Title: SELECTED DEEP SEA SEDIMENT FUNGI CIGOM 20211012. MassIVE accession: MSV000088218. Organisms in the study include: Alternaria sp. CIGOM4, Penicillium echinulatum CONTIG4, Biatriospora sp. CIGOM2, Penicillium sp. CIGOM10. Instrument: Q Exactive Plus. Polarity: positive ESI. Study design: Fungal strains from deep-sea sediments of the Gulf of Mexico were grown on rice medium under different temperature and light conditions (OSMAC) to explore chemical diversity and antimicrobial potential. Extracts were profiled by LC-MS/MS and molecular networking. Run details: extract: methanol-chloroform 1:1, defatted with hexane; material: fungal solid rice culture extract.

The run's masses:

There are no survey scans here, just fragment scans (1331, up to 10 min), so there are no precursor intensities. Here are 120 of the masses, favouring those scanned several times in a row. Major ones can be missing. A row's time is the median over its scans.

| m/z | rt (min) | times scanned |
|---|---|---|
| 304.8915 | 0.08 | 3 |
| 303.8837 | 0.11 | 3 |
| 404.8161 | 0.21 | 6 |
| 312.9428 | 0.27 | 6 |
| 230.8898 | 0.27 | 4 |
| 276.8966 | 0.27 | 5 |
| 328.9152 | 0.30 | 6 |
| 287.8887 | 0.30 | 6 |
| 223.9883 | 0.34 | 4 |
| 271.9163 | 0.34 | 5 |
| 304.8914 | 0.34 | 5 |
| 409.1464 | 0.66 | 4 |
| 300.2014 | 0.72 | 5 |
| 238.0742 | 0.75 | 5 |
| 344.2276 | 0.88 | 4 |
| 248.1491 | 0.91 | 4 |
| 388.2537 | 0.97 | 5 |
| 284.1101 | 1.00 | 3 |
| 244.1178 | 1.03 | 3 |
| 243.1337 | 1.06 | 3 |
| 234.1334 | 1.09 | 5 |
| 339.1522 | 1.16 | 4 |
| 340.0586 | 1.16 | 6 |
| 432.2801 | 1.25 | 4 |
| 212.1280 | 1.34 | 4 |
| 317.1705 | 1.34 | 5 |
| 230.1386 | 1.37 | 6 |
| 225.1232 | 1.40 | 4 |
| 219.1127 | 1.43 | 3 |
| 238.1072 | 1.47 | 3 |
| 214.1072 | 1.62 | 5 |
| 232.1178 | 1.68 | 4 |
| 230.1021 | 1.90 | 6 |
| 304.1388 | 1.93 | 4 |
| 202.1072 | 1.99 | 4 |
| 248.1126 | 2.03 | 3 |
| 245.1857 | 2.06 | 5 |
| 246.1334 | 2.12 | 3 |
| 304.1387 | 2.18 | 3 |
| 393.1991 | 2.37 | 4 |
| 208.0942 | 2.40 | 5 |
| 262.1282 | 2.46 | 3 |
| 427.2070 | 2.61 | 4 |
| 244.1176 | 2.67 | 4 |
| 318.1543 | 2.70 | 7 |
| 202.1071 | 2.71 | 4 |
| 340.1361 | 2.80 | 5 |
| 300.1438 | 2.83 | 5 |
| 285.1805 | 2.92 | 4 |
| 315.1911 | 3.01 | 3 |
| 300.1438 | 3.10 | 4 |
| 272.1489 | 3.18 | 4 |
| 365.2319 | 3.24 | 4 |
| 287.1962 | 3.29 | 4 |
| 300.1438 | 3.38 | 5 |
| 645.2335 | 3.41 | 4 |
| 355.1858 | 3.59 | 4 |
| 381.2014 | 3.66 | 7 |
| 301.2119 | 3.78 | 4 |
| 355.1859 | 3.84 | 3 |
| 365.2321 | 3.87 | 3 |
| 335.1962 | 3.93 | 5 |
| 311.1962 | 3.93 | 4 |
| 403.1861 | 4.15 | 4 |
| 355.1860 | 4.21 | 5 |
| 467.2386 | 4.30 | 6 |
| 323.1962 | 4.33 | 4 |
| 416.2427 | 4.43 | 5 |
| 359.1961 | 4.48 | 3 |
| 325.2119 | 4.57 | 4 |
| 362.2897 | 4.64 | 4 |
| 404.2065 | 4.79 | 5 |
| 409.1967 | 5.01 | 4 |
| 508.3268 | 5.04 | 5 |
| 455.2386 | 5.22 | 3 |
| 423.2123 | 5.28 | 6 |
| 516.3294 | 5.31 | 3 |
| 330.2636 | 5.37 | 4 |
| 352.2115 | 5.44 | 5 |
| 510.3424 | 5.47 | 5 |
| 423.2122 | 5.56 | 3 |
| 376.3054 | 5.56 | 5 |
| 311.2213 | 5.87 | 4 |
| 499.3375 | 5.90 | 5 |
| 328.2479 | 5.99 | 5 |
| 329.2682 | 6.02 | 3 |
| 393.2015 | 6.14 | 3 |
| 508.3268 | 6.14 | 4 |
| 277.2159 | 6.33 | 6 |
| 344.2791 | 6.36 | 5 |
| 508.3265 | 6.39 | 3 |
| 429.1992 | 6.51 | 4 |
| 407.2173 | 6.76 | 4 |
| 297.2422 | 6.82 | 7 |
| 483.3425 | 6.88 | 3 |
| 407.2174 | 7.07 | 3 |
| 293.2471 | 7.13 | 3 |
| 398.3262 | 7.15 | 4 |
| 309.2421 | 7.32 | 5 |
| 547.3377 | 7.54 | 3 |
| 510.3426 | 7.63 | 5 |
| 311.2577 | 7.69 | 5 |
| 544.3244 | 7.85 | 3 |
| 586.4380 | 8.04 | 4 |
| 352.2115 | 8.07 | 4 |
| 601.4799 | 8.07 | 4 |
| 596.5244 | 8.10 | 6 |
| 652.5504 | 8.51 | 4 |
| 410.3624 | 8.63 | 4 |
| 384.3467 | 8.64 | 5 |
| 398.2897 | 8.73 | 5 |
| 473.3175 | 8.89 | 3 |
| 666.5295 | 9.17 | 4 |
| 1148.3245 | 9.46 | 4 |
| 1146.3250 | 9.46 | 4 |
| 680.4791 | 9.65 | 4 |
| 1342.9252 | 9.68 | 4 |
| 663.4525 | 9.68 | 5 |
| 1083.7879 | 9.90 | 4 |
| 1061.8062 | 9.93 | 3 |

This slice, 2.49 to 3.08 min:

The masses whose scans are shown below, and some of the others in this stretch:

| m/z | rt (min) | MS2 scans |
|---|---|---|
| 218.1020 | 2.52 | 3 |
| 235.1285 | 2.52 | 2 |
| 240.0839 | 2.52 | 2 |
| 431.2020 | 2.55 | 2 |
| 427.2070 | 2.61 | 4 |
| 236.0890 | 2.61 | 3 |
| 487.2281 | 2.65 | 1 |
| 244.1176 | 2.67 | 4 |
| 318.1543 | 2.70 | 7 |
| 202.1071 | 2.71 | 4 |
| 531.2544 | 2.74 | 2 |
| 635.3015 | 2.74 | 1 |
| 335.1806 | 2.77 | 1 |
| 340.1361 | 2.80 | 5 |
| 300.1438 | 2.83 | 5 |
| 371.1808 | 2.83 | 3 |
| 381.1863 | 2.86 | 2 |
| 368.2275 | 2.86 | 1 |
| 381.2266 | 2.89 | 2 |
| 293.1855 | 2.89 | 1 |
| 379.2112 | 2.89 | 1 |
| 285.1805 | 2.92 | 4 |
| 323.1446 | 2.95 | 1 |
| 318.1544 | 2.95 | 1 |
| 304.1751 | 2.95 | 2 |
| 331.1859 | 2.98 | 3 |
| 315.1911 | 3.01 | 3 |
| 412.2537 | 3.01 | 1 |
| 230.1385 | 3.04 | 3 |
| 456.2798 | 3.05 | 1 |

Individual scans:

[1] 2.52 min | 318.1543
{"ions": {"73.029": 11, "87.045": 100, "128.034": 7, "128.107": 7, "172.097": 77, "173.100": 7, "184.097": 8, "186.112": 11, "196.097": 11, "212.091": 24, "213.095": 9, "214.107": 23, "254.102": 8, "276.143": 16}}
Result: C14H24NO7+; most likely C14H23NO7 as [M+H]+. No structure assigned. (p = 0.78).
Annotated peaks: m/z 73.029 C3H5O2+ | m/z 87.045 C4H7O2+ | m/z 128.034 C5H6NO3+ (C9H18O4 lost) | m/z 128.107 C7H14NO+ (C7H10O6 lost) | m/z 172.097 C8H14NO3+ (C6H10O4 lost) | m/z 184.097 C9H14NO3+ (C5H10O4 lost) | m/z 186.112 C9H16NO3+ (C5H8O4 lost) | m/z 196.097 C10H14NO3+ (C4H10O4 lost) | m/z 212.091 C10H14NO4+ (C4H10O3 lost) | m/z 214.107 C10H16NO4+ (C4H8O3 lost) | m/z 254.102 C12H16NO5+

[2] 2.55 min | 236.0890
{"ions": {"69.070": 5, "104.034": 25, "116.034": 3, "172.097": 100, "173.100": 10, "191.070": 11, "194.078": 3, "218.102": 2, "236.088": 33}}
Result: The ion is C10H15NNaO4+. This ion alone may not settle the call. (p = 0.98).
Annotated peaks: m/z 69.070 C5H9+ (C5H6NNaO4 lost) | m/z 104.034 C3H6NO3+ (C7H9NaO lost) | m/z 172.097 C8H14NO3+ (C2HNaO lost) | m/z 236.088 C10H15NNaO4+ precursor

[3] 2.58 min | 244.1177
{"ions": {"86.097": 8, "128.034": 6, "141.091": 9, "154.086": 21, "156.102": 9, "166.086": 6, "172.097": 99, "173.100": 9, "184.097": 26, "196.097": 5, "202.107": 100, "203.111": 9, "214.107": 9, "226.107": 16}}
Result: The ion is C11H18NO5+. (p = 1.00).
Annotated peaks: m/z 86.097 C5H12N+ (C6H6O5 lost) | m/z 128.034 C5H6NO3+ (C6H12O2 lost) | m/z 141.091 C8H13O2+ (C3H5NO3 lost) | m/z 154.086 C8H12NO2+ (C3H6O3 lost) | m/z 156.102 C8H14NO2+ (C3H4O3 lost) | m/z 166.086 C9H12NO2+ (C2H6O3 lost) | m/z 172.097 C8H14NO3+ (C3H4O2 lost) | m/z 184.097 C9H14NO3+ (C2H4O2 lost) | m/z 196.097 C10H14NO3+ (CH4O2 lost) | m/z 202.107 C9H16NO4+ (C2H2O lost) | m/z 214.107 C10H16NO4+ (CH2O lost) | m/z 226.107 C11H16NO4+ (H2O lost)

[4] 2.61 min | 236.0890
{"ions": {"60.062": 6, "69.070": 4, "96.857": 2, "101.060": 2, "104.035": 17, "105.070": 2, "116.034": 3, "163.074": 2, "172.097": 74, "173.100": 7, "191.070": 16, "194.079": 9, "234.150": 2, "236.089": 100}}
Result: The ion is C10H15NNaO4+. This ion alone may not settle the call. (p = 0.98).
Annotated peaks: m/z 69.070 C5H9+ (C5H6NNaO4 lost) | m/z 104.035 C3H6NO3+ (C7H9NaO lost) | m/z 172.097 C8H14NO3+ (C2HNaO lost) | m/z 194.079 C8H13NNaO3+ (C2H2O lost) | m/z 236.089 C10H15NNaO4+ precursor

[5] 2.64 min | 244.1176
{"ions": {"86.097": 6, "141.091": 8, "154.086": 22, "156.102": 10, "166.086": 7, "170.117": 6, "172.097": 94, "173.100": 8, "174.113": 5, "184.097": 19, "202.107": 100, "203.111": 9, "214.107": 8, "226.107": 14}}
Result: The ion is C11H18NO5+. (p = 1.00).
Annotated peaks: m/z 86.097 C5H12N+ (C6H6O5 lost) | m/z 141.091 C8H13O2+ (C3H5NO3 lost) | m/z 154.086 C8H12NO2+ (C3H6O3 lost) | m/z 156.102 C8H14NO2+ (C3H4O3 lost) | m/z 166.086 C9H12NO2+ (C2H6O3 lost) | m/z 170.117 C9H16NO2+ (C2H2O3 lost) | m/z 172.097 C8H14NO3+ (C3H4O2 lost) | m/z 174.113 C8H16NO3+ (C3H2O2 lost) | m/z 184.097 C9H14NO3+ (C2H4O2 lost) | m/z 202.107 C9H16NO4+ (C2H2O lost) | m/z 214.107 C10H16NO4+ (CH2O lost) | m/z 226.107 C11H16NO4+ (H2O lost)

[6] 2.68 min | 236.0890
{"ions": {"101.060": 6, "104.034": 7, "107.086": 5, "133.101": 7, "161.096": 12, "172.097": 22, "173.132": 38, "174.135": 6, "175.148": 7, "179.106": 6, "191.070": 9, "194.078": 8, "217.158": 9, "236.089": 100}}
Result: The ion is C10H15NNaO4+. This ion alone may not settle the call.

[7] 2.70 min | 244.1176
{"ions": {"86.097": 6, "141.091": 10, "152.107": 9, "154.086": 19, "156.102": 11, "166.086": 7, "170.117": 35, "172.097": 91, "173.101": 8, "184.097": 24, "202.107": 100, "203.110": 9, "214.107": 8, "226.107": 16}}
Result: The ion is C11H18NO5+. (p = 1.00).
Annotated peaks: m/z 86.097 C5H12N+ (C6H6O5 lost) | m/z 141.091 C8H13O2+ (C3H5NO3 lost) | m/z 152.107 C9H14NO+ (C2H4O4 lost) | m/z 154.086 C8H12NO2+ (C3H6O3 lost) | m/z 156.102 C8H14NO2+ (C3H4O3 lost) | m/z 166.086 C9H12NO2+ (C2H6O3 lost) | m/z 170.117 C9H16NO2+ (C2H2O3 lost) | m/z 172.097 C8H14NO3+ (C3H4O2 lost) | m/z 184.097 C9H14NO3+ (C2H4O2 lost) | m/z 202.107 C9H16NO4+ (C2H2O lost) | m/z 214.107 C10H16NO4+ (CH2O lost) | m/z 226.107 C11H16NO4+ (H2O lost)

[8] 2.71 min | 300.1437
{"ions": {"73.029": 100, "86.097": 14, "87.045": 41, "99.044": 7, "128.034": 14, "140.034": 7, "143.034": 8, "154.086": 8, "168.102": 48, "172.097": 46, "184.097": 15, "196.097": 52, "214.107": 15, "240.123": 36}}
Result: C14H22NO6+; most likely C14H21NO6 as [M+H]+. No structure assigned. (p = 0.90).
Annotated peaks: m/z 73.029 C3H5O2+ | m/z 86.097 C5H12N+ | m/z 87.045 C4H7O2+ | m/z 99.044 C5H7O2+ | m/z 128.034 C5H6NO3+ (C9H16O3 lost) | m/z 140.034 C6H6NO3+ (C8H16O3 lost) | m/z 143.034 C6H7O4+ (C8H15NO2 lost) | m/z 154.086 C8H12NO2+ (C6H10O4 lost) | m/z 168.102 C9H14NO2+ (C5H8O4 lost) | m/z 172.097 C8H14NO3+ (C6H8O3 lost) | m/z 184.097 C9H14NO3+ (C5H8O3 lost) | m/z 196.097 C10H14NO3+ (C4H8O3 lost) | m/z 214.107 C10H16NO4+ (C4H6O2 lost) | m/z 240.123 C12H18NO4+ (C2H4O2 lost)

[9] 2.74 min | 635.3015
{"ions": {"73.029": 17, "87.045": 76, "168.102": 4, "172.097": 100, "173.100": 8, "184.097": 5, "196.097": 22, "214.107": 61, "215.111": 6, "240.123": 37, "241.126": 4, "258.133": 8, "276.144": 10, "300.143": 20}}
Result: This mass peaks at the same time as that of scan 1, and the two masses fit one molecule, C14H23NO7, as [M+H]+ there and [2M+H]+ here. Without that clue: Small ions: 87.045 C4H7O2+, 73.029 C3H5O2+.

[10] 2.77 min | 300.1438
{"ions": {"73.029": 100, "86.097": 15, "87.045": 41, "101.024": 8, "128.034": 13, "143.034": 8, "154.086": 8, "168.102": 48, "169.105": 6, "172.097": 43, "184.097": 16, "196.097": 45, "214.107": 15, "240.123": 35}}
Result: C14H22NO6+; most likely C14H21NO6 as [M+H]+. No structure assigned. (p = 0.90).
Annotated peaks: m/z 73.029 C3H5O2+ | m/z 86.097 C5H12N+ | m/z 87.045 C4H7O2+ | m/z 101.024 C4H5O3+ (C10H17NO3 lost) | m/z 128.034 C5H6NO3+ (C9H16O3 lost) | m/z 143.034 C6H7O4+ (C8H15NO2 lost) | m/z 154.086 C8H12NO2+ (C6H10O4 lost) | m/z 168.102 C9H14NO2+ (C5H8O4 lost) | m/z 172.097 C8H14NO3+ (C6H8O3 lost) | m/z 184.097 C9H14NO3+ (C5H8O3 lost) | m/z 196.097 C10H14NO3+ (C4H8O3 lost) | m/z 214.107 C10H16NO4+ (C4H6O2 lost) | m/z 240.123 C12H18NO4+ (C2H4O2 lost)

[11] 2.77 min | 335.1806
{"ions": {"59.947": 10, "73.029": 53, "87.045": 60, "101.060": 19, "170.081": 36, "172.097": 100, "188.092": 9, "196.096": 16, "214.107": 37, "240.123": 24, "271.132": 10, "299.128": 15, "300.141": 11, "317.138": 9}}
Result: This mass peaks at the same time as that of scan 1, and together they fit one molecule, C14H23NO7, as [M+H]+ there and [M+NH4]+ here. So this ion is probably C14H27N2O7+.
Annotated peaks: m/z 73.029 C3H5O2+ | m/z 87.045 C4H7O2+ | m/z 101.060 C5H9O2+ | m/z 170.081 C8H12NO3+ (C6H15NO4 lost) | m/z 172.097 C8H14NO3+ (C6H13NO4 lost) | m/z 188.092 C8H14NO4+ (C6H13NO3 lost) | m/z 214.107 C10H16NO4+ (C4H11NO3 lost) | m/z 240.123 C12H18NO4+

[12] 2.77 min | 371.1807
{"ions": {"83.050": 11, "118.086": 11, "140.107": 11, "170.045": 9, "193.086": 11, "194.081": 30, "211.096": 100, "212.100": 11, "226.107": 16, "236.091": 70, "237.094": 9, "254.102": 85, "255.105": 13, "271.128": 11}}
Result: Ion formula probably C17H27N2O7+. (p = 0.76).
Annotated peaks: m/z 83.050 C5H7O+ | m/z 118.086 C5H12NO2+ | m/z 140.107 C8H14NO+ | m/z 170.045 C7H8NO4+ | m/z 193.086 C11H13O3+ (C6H14N2O4 lost) | m/z 194.081 C10H12NO3+ (C7H15NO4 lost) | m/z 211.096 C11H15O4+ (C6H12N2O3 lost) | m/z 226.107 C11H16NO4+ (C6H11NO3 lost) | m/z 254.102 C12H16NO5+ (C5H11NO2 lost)

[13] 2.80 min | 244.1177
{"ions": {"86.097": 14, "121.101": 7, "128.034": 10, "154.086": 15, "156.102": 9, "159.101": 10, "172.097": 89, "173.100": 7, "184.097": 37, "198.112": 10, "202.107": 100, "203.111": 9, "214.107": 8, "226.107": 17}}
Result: The ion is C11H18NO5+. (p = 1.00).
Annotated peaks: m/z 86.097 C5H12N+ (C6H6O5 lost) | m/z 121.101 C9H13+ (C2H5NO5 lost) | m/z 128.034 C5H6NO3+ (C6H12O2 lost) | m/z 154.086 C8H12NO2+ (C3H6O3 lost) | m/z 156.102 C8H14NO2+ (C3H4O3 lost) | m/z 159.101 C8H15O3+ (C3H3NO2 lost) | m/z 172.097 C8H14NO3+ (C3H4O2 lost) | m/z 184.097 C9H14NO3+ (C2H4O2 lost) | m/z 198.112 C10H16NO3+ (CH2O2 lost) | m/z 202.107 C9H16NO4+ (C2H2O lost) | m/z 214.107 C10H16NO4+ (CH2O lost) | m/z 226.107 C11H16NO4+ (H2O lost)

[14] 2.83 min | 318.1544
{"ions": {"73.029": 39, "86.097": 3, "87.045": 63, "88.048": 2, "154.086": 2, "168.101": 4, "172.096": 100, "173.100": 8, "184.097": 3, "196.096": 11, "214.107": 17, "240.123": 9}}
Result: C14H24NO7+; most likely C14H23NO7 as [M+H]+. No structure assigned. (p = 0.81).
Annotated peaks: m/z 73.029 C3H5O2+ | m/z 87.045 C4H7O2+ | m/z 172.096 C8H14NO3+ (C6H10O4 lost) | m/z 196.096 C10H14NO3+ (C4H10O4 lost) | m/z 240.123 C12H18NO4+ (C2H6O3 lost)

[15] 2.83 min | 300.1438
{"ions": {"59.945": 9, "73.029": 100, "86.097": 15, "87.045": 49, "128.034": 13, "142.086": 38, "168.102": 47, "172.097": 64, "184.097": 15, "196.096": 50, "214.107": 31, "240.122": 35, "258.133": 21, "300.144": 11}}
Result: C14H22NO6+; most likely C14H21NO6 as [M+H]+. No structure assigned. (p = 0.90).
Annotated peaks: m/z 73.029 C3H5O2+ | m/z 86.097 C5H12N+ | m/z 87.045 C4H7O2+ | m/z 128.034 C5H6NO3+ (C9H16O3 lost) | m/z 142.086 C7H12NO2+ (C7H10O4 lost) | m/z 168.102 C9H14NO2+ (C5H8O4 lost) | m/z 172.097 C8H14NO3+ (C6H8O3 lost) | m/z 184.097 C9H14NO3+ (C5H8O3 lost) | m/z 196.096 C10H14NO3+ (C4H8O3 lost) | m/z 214.107 C10H16NO4+ (C4H6O2 lost) | m/z 300.144 C14H22NO6+ precursor

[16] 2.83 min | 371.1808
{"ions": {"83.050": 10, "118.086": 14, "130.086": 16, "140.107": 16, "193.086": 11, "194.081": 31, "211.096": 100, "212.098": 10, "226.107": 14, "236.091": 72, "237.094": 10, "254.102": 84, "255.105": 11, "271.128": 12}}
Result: Ion formula probably C17H27N2O7+. (p = 0.76).
Annotated peaks: m/z 83.050 C5H7O+ | m/z 118.086 C5H12NO2+ | m/z 130.086 C6H12NO2+ | m/z 140.107 C8H14NO+ | m/z 193.086 C11H13O3+ (C6H14N2O4 lost) | m/z 194.081 C10H12NO3+ (C7H15NO4 lost) | m/z 211.096 C11H15O4+ (C6H12N2O3 lost) | m/z 226.107 C11H16NO4+ (C6H11NO3 lost) | m/z 254.102 C12H16NO5+ (C5H11NO2 lost)

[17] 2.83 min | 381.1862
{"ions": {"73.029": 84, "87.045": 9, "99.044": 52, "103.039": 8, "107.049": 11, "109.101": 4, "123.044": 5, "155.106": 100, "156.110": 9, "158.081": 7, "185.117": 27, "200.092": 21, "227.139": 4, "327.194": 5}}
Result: Small ions: 158.081 C7H12NO3+, 107.049 C7H7O+, 103.039 C4H7O3+, 99.044 C5H7O2+, 87.045 C4H7O2+.

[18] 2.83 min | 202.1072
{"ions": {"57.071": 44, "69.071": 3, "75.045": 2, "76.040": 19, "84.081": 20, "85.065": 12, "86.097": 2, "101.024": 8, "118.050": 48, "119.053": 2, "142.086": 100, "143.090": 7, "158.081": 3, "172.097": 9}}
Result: C9H16NO4+; most likely C9H15NO4 as [M+H]+. No structure assigned. (p = 0.91).
Annotated peaks: m/z 57.071 C4H9+ (C5H7NO4 lost) | m/z 76.040 C2H6NO2+ (C7H10O2 lost) | m/z 84.081 C5H10N+ (C4H6O4 lost) | m/z 85.065 C5H9O+ (C4H7NO3 lost) | m/z 101.024 C4H5O3+ (C5H11NO lost) | m/z 118.050 C4H8NO3+ (C5H8O lost) | m/z 142.086 C7H12NO2+ (C2H4O2 lost) | m/z 172.097 C8H14NO3+ (CH2O lost)

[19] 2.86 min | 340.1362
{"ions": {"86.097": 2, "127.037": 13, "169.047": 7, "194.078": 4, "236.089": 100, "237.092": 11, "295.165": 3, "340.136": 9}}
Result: C14H23NNaO7+; most likely C14H23NO7 as [M+Na]+. No structure assigned. This ion alone may not settle the call. (p = 0.75).
Annotated peaks: m/z 127.037 C4H8NaO3+ | m/z 169.047 C6H10NaO4+ (C8H13NO3 lost) | m/z 236.089 C10H15NNaO4+ (C4H8O3 lost) | m/z 340.136 C14H23NNaO7+ precursor

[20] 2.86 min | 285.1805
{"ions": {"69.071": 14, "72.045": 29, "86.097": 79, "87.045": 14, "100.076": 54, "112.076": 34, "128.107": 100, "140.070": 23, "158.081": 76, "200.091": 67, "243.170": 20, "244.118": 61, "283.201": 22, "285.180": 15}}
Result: C14H25N2O4+; most likely C14H24N2O4 as [M+H]+. No structure assigned. (p = 0.87). Likely class: Carboxylic acids and derivatives. This scan alone may not settle the call.
Possible structures for C14H24N2O4 [M+H]+ (probability): CCOC(=O)C1CCCN1C(=O)C(NC(C)=O)C(C)C (0.44) | none of these (0.56)
Annotated peaks: m/z 69.071 C5H9+ | m/z 72.045 C3H6NO+ | m/z 86.097 C5H12N+ (C9H13NO4 lost) | m/z 87.045 C4H7O2+ (C10H18N2O2 lost) | m/z 100.076 C5H10NO+ (C9H15NO3 lost) | m/z 112.076 C6H10NO+ (C8H15NO3 lost) | m/z 128.107 C7H14NO+ (C7H11NO3 lost) | m/z 140.070 C7H10NO2+ (C7H15NO2 lost) | m/z 158.081 C7H12NO3+ (C7H13NO lost) | m/z 200.091 C9H14NO4+ (C5H11N lost) | m/z 243.170 C12H23N2O3+ (C2H2O lost) | m/z 285.180 C14H25N2O4+ precursor

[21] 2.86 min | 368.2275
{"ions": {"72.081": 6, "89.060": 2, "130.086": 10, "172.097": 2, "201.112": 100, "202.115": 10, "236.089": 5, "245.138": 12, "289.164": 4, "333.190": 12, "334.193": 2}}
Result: C16H34NO8+; most likely C16H30O8 as [M+NH4]+. No structure assigned. (p = 0.97).
Possible structures for C16H30O8 [M+NH4]+ (probability): O=C(O)CCCCCCC(=O)OCCOCCOCCOCCO (0.48) | O=C(CCCCCCC(=O)OCCOCCO)OCCOCCO (in silico) (0.05) | none of these (0.47)
Annotated peaks: m/z 201.112 C10H17O4+

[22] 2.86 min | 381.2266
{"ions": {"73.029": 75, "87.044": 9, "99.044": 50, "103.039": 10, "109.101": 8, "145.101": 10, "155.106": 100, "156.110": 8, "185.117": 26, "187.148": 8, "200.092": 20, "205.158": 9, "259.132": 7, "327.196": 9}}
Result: C21H33O6+; most likely C21H32O6 as [M+H]+. No structure assigned. (p = 0.83).
Annotated peaks: m/z 73.029 C3H5O2+ | m/z 87.044 C4H7O2+ | m/z 99.044 C5H7O2+ | m/z 103.039 C4H7O3+ | m/z 109.101 C8H13+ | m/z 145.101 C11H13+ | m/z 155.106 C9H15O2+ | m/z 185.117 C10H17O3+ (C11H16O3 lost) | m/z 187.148 C14H19+ (C7H14O6 lost) | m/z 327.196 C21H27O3+ (3 H2O lost)

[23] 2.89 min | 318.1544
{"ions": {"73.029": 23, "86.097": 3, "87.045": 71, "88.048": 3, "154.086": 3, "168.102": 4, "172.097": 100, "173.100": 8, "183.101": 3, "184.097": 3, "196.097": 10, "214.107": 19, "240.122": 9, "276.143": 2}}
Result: C14H24NO7+; most likely C14H23NO7 as [M+H]+. No structure assigned. (p = 0.81).
Annotated peaks: m/z 73.029 C3H5O2+ | m/z 87.045 C4H7O2+ | m/z 172.097 C8H14NO3+ (C6H10O4 lost) | m/z 196.097 C10H14NO3+ (C4H10O4 lost) | m/z 214.107 C10H16NO4+ (C4H8O3 lost)

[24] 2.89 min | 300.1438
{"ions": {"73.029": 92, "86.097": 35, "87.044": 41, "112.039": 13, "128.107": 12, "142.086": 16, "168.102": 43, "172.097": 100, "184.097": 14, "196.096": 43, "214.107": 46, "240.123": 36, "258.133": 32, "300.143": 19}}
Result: C14H22NO6+; most likely C14H21NO6 as [M+H]+. No structure assigned. (p = 0.90).
Annotated peaks: m/z 73.029 C3H5O2+ | m/z 86.097 C5H12N+ | m/z 87.044 C4H7O2+ | m/z 112.039 C5H6NO2+ (C9H16O4 lost) | m/z 128.107 C7H14NO+ (C7H8O5 lost) | m/z 142.086 C7H12NO2+ (C7H10O4 lost) | m/z 168.102 C9H14NO2+ (C5H8O4 lost) | m/z 172.097 C8H14NO3+ (C6H8O3 lost) | m/z 184.097 C9H14NO3+ (C5H8O3 lost) | m/z 196.096 C10H14NO3+ (C4H8O3 lost) | m/z 240.123 C12H18NO4+ (C2H4O2 lost) | m/z 258.133 C12H20NO5+ (C2H2O lost) | m/z 300.143 C14H22NO6+ precursor

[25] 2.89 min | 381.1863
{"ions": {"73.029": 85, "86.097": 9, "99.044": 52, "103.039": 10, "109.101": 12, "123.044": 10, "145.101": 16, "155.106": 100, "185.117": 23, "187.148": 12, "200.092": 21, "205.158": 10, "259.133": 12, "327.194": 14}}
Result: Small ions: 123.044 C7H7O2+, 109.101 C8H13+, 103.039 C4H7O3+, 99.044 C5H7O2+, 86.097 C5H12N+.

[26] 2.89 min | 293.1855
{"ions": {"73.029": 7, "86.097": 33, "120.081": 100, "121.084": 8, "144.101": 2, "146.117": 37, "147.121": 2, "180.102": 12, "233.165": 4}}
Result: C16H25N2O3+; most likely C16H24N2O3 as [M+H]+. No structure assigned. (p = 0.98). Likely class: Carboxylic acids and derivatives.
Possible structures for C16H24N2O3 [M+H]+ (probability): COC(=O)C(CC(C)C)NC(=O)C(N)Cc1ccccc1 (0.46) | COC(=O)C(Cc1ccccc1)NC(=O)C(N)CC(C)C (0.07) | CCC(C)C(NC(=O)C(N)Cc1ccccc1)C(=O)OC (in silico) (0.03) | none of these (0.44)
Annotated peaks: m/z 73.029 C3H5O2+ | m/z 86.097 C5H12N+ | m/z 120.081 C8H10N+ (C8H15NO3 lost) | m/z 146.117 C7H16NO2+ (C9H9NO lost) | m/z 180.102 C10H14NO2+ (C6H11NO lost)

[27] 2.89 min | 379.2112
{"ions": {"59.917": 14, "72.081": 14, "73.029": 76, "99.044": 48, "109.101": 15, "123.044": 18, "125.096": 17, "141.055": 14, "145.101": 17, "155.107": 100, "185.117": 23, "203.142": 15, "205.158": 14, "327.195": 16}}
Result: The ion is C21H31O6+. (p = 1.00).
Annotated peaks: m/z 73.029 C3H5O2+ | m/z 99.044 C5H7O2+ | m/z 109.101 C8H13+ | m/z 123.044 C7H7O2+ | m/z 125.096 C8H13O+ | m/z 141.055 C7H9O3+ | m/z 145.101 C11H13+ | m/z 155.107 C9H15O2+ | m/z 185.117 C10H17O3+ (C11H14O3 lost)

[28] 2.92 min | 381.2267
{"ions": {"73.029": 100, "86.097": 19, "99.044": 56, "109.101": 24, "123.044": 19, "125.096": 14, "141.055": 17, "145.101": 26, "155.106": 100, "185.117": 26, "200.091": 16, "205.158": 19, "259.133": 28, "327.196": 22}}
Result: Neutral losses: 3 H2O to 327.196. Small ions: 141.055 C7H9O3+, 125.096 C8H13O+, 123.044 C7H7O2+, 109.101 C8H13+, 99.044 C5H7O2+, 86.097 C5H12N+. Commonly read as 86.097 (leucine or isoleucine immonium), though other structures fit.

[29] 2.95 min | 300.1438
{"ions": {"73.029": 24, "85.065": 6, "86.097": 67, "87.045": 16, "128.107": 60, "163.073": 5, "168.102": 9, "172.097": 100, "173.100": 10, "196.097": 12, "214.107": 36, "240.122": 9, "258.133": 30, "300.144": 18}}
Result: Ion formula probably C14H22NO6+. (p = 0.86).
Annotated peaks: m/z 73.029 C3H5O2+ | m/z 85.065 C5H9O+ | m/z 86.097 C5H12N+ | m/z 87.045 C4H7O2+ | m/z 128.107 C7H14NO+ (C7H8O5 lost) | m/z 168.102 C9H14NO2+ (C5H8O4 lost) | m/z 172.097 C8H14NO3+ (C6H8O3 lost) | m/z 196.097 C10H14NO3+ (C4H8O3 lost) | m/z 214.107 C10H16NO4+ (C4H6O2 lost) | m/z 258.133 C12H20NO5+ (C2H2O lost) | m/z 300.144 C14H22NO6+ precursor

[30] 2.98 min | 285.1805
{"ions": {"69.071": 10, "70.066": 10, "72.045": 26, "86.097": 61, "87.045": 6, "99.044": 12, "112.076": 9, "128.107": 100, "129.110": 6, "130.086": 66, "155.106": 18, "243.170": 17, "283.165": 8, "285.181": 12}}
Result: C14H25N2O4+; most likely C14H24N2O4 as [M+H]+. No structure assigned. (p = 0.87). Likely class: Carboxylic acids and derivatives. This scan alone may not settle the call.
Possible structures for C14H24N2O4 [M+H]+ (probability): CCOC(=O)C1CCCN1C(=O)C(NC(C)=O)C(C)C (0.44) | none of these (0.56)
Annotated peaks: m/z 69.071 C5H9+ | m/z 70.066 C4H8N+ | m/z 72.045 C3H6NO+ | m/z 86.097 C5H12N+ (C9H13NO4 lost) | m/z 87.045 C4H7O2+ (C10H18N2O2 lost) | m/z 99.044 C5H7O2+ (C9H18N2O2 lost) | m/z 112.076 C6H10NO+ (C8H15NO3 lost) | m/z 128.107 C7H14NO+ (C7H11NO3 lost) | m/z 130.086 C6H12NO2+ (C8H13NO2 lost) | m/z 155.106 C9H15O2+ (C5H10N2O2 lost) | m/z 243.170 C12H23N2O3+ (C2H2O lost) | m/z 285.181 C14H25N2O4+ precursor

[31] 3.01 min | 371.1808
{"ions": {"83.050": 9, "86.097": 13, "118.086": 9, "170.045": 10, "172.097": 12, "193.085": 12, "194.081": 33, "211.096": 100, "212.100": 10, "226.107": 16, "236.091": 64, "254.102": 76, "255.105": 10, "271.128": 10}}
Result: Ion formula probably C17H27N2O7+. (p = 0.76).
Annotated peaks: m/z 83.050 C5H7O+ | m/z 86.097 C5H12N+ | m/z 118.086 C5H12NO2+ | m/z 170.045 C7H8NO4+ | m/z 172.097 C8H14NO3+ (C9H13NO4 lost) | m/z 193.085 C11H13O3+ (C6H14N2O4 lost) | m/z 194.081 C10H12NO3+ (C7H15NO4 lost) | m/z 211.096 C11H15O4+ (C6H12N2O3 lost) | m/z 226.107 C11H16NO4+ (C6H11NO3 lost) | m/z 236.091 C12H14NO4+ (C5H13NO3 lost) | m/z 254.102 C12H16NO5+ (C5H11NO2 lost)

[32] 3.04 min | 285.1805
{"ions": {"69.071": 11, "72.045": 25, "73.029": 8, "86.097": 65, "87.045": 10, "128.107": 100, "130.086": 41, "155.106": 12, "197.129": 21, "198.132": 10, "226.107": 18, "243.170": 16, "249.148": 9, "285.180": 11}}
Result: C14H25N2O4+; most likely C14H24N2O4 as [M+H]+. No structure assigned. (p = 0.83). Likely class: Carboxylic acids and derivatives. This scan alone may not settle the call.
Possible structures for C14H24N2O4 [M+H]+ (probability): CCOC(=O)C1CCCN1C(=O)C(NC(C)=O)C(C)C (0.44) | none of these (0.56)
Annotated peaks: m/z 69.071 C5H9+ | m/z 72.045 C3H6NO+ | m/z 73.029 C3H5O2+ | m/z 86.097 C5H12N+ (C9H13NO4 lost) | m/z 87.045 C4H7O2+ (C10H18N2O2 lost) | m/z 128.107 C7H14NO+ (C7H11NO3 lost) | m/z 130.086 C6H12NO2+ (C8H13NO2 lost) | m/z 155.106 C9H15O2+ (C5H10N2O2 lost) | m/z 197.129 C10H17N2O2+ (C4H8O2 lost) | m/z 226.107 C11H16NO4+ (C3H9N lost) | m/z 285.180 C14H25N2O4+ precursor

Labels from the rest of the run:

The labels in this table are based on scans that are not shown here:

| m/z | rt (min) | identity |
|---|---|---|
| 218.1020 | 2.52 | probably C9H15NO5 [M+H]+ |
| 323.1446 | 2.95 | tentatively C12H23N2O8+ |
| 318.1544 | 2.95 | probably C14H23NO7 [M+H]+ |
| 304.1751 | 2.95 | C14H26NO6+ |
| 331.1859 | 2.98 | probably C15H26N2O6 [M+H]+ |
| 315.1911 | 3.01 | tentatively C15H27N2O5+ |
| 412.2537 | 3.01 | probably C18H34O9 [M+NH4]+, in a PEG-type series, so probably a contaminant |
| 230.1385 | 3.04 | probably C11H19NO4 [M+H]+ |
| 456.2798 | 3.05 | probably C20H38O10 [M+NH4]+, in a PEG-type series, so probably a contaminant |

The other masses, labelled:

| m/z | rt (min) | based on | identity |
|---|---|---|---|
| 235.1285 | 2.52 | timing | probably [M+NH4]+ of the molecule that gives 218.1020 (C9H15NO5) |
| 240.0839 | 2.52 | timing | probably [M+Na]+ of the molecule that gives 218.1020 (C9H15NO5) |
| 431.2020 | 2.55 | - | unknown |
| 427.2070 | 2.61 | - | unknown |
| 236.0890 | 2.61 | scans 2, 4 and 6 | probably C10H15NNaO4+ |
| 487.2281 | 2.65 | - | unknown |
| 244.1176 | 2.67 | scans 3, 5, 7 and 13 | C11H18NO5+ |
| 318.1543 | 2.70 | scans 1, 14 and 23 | probably C14H23NO7 [M+H]+ |
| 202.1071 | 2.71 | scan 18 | probably C9H15NO4 [M+H]+ |
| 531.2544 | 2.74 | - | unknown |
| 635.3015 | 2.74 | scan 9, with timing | probably [2M+H]+ of the molecule that gives 318.1543 (C14H23NO7) |
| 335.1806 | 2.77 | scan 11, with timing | probably [M+NH4]+ of the molecule that gives 318.1543 (C14H23NO7) |
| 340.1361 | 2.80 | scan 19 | probably C14H23NO7 [M+Na]+ |
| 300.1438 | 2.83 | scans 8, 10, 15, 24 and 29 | probably C14H21NO6 [M+H]+ |
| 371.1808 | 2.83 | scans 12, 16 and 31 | tentatively C17H27N2O7+ |
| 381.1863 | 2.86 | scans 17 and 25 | unknown |
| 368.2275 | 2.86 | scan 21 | probably C16H30O8 [M+NH4]+, in a PEG-type series, so probably a contaminant |
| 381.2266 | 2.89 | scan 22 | probably C21H32O6 [M+H]+ |
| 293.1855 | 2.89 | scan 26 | probably C16H24N2O3 [M+H]+ |
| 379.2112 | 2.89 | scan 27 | C21H31O6+ |
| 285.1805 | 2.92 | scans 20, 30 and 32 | probably C14H24N2O4 [M+H]+ |

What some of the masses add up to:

- At 2.52 min, 3 masses probably come from one molecule, C9H15NO5: 218.1020 [M+H]+, 240.0839 [M+Na]+ and 235.1285 [M+NH4]+.
- At 2.70 min, 3 masses probably come from one molecule, C14H23NO7: 318.1543 [M+H]+, 335.1806 [M+NH4]+ and 635.3015 [2M+H]+.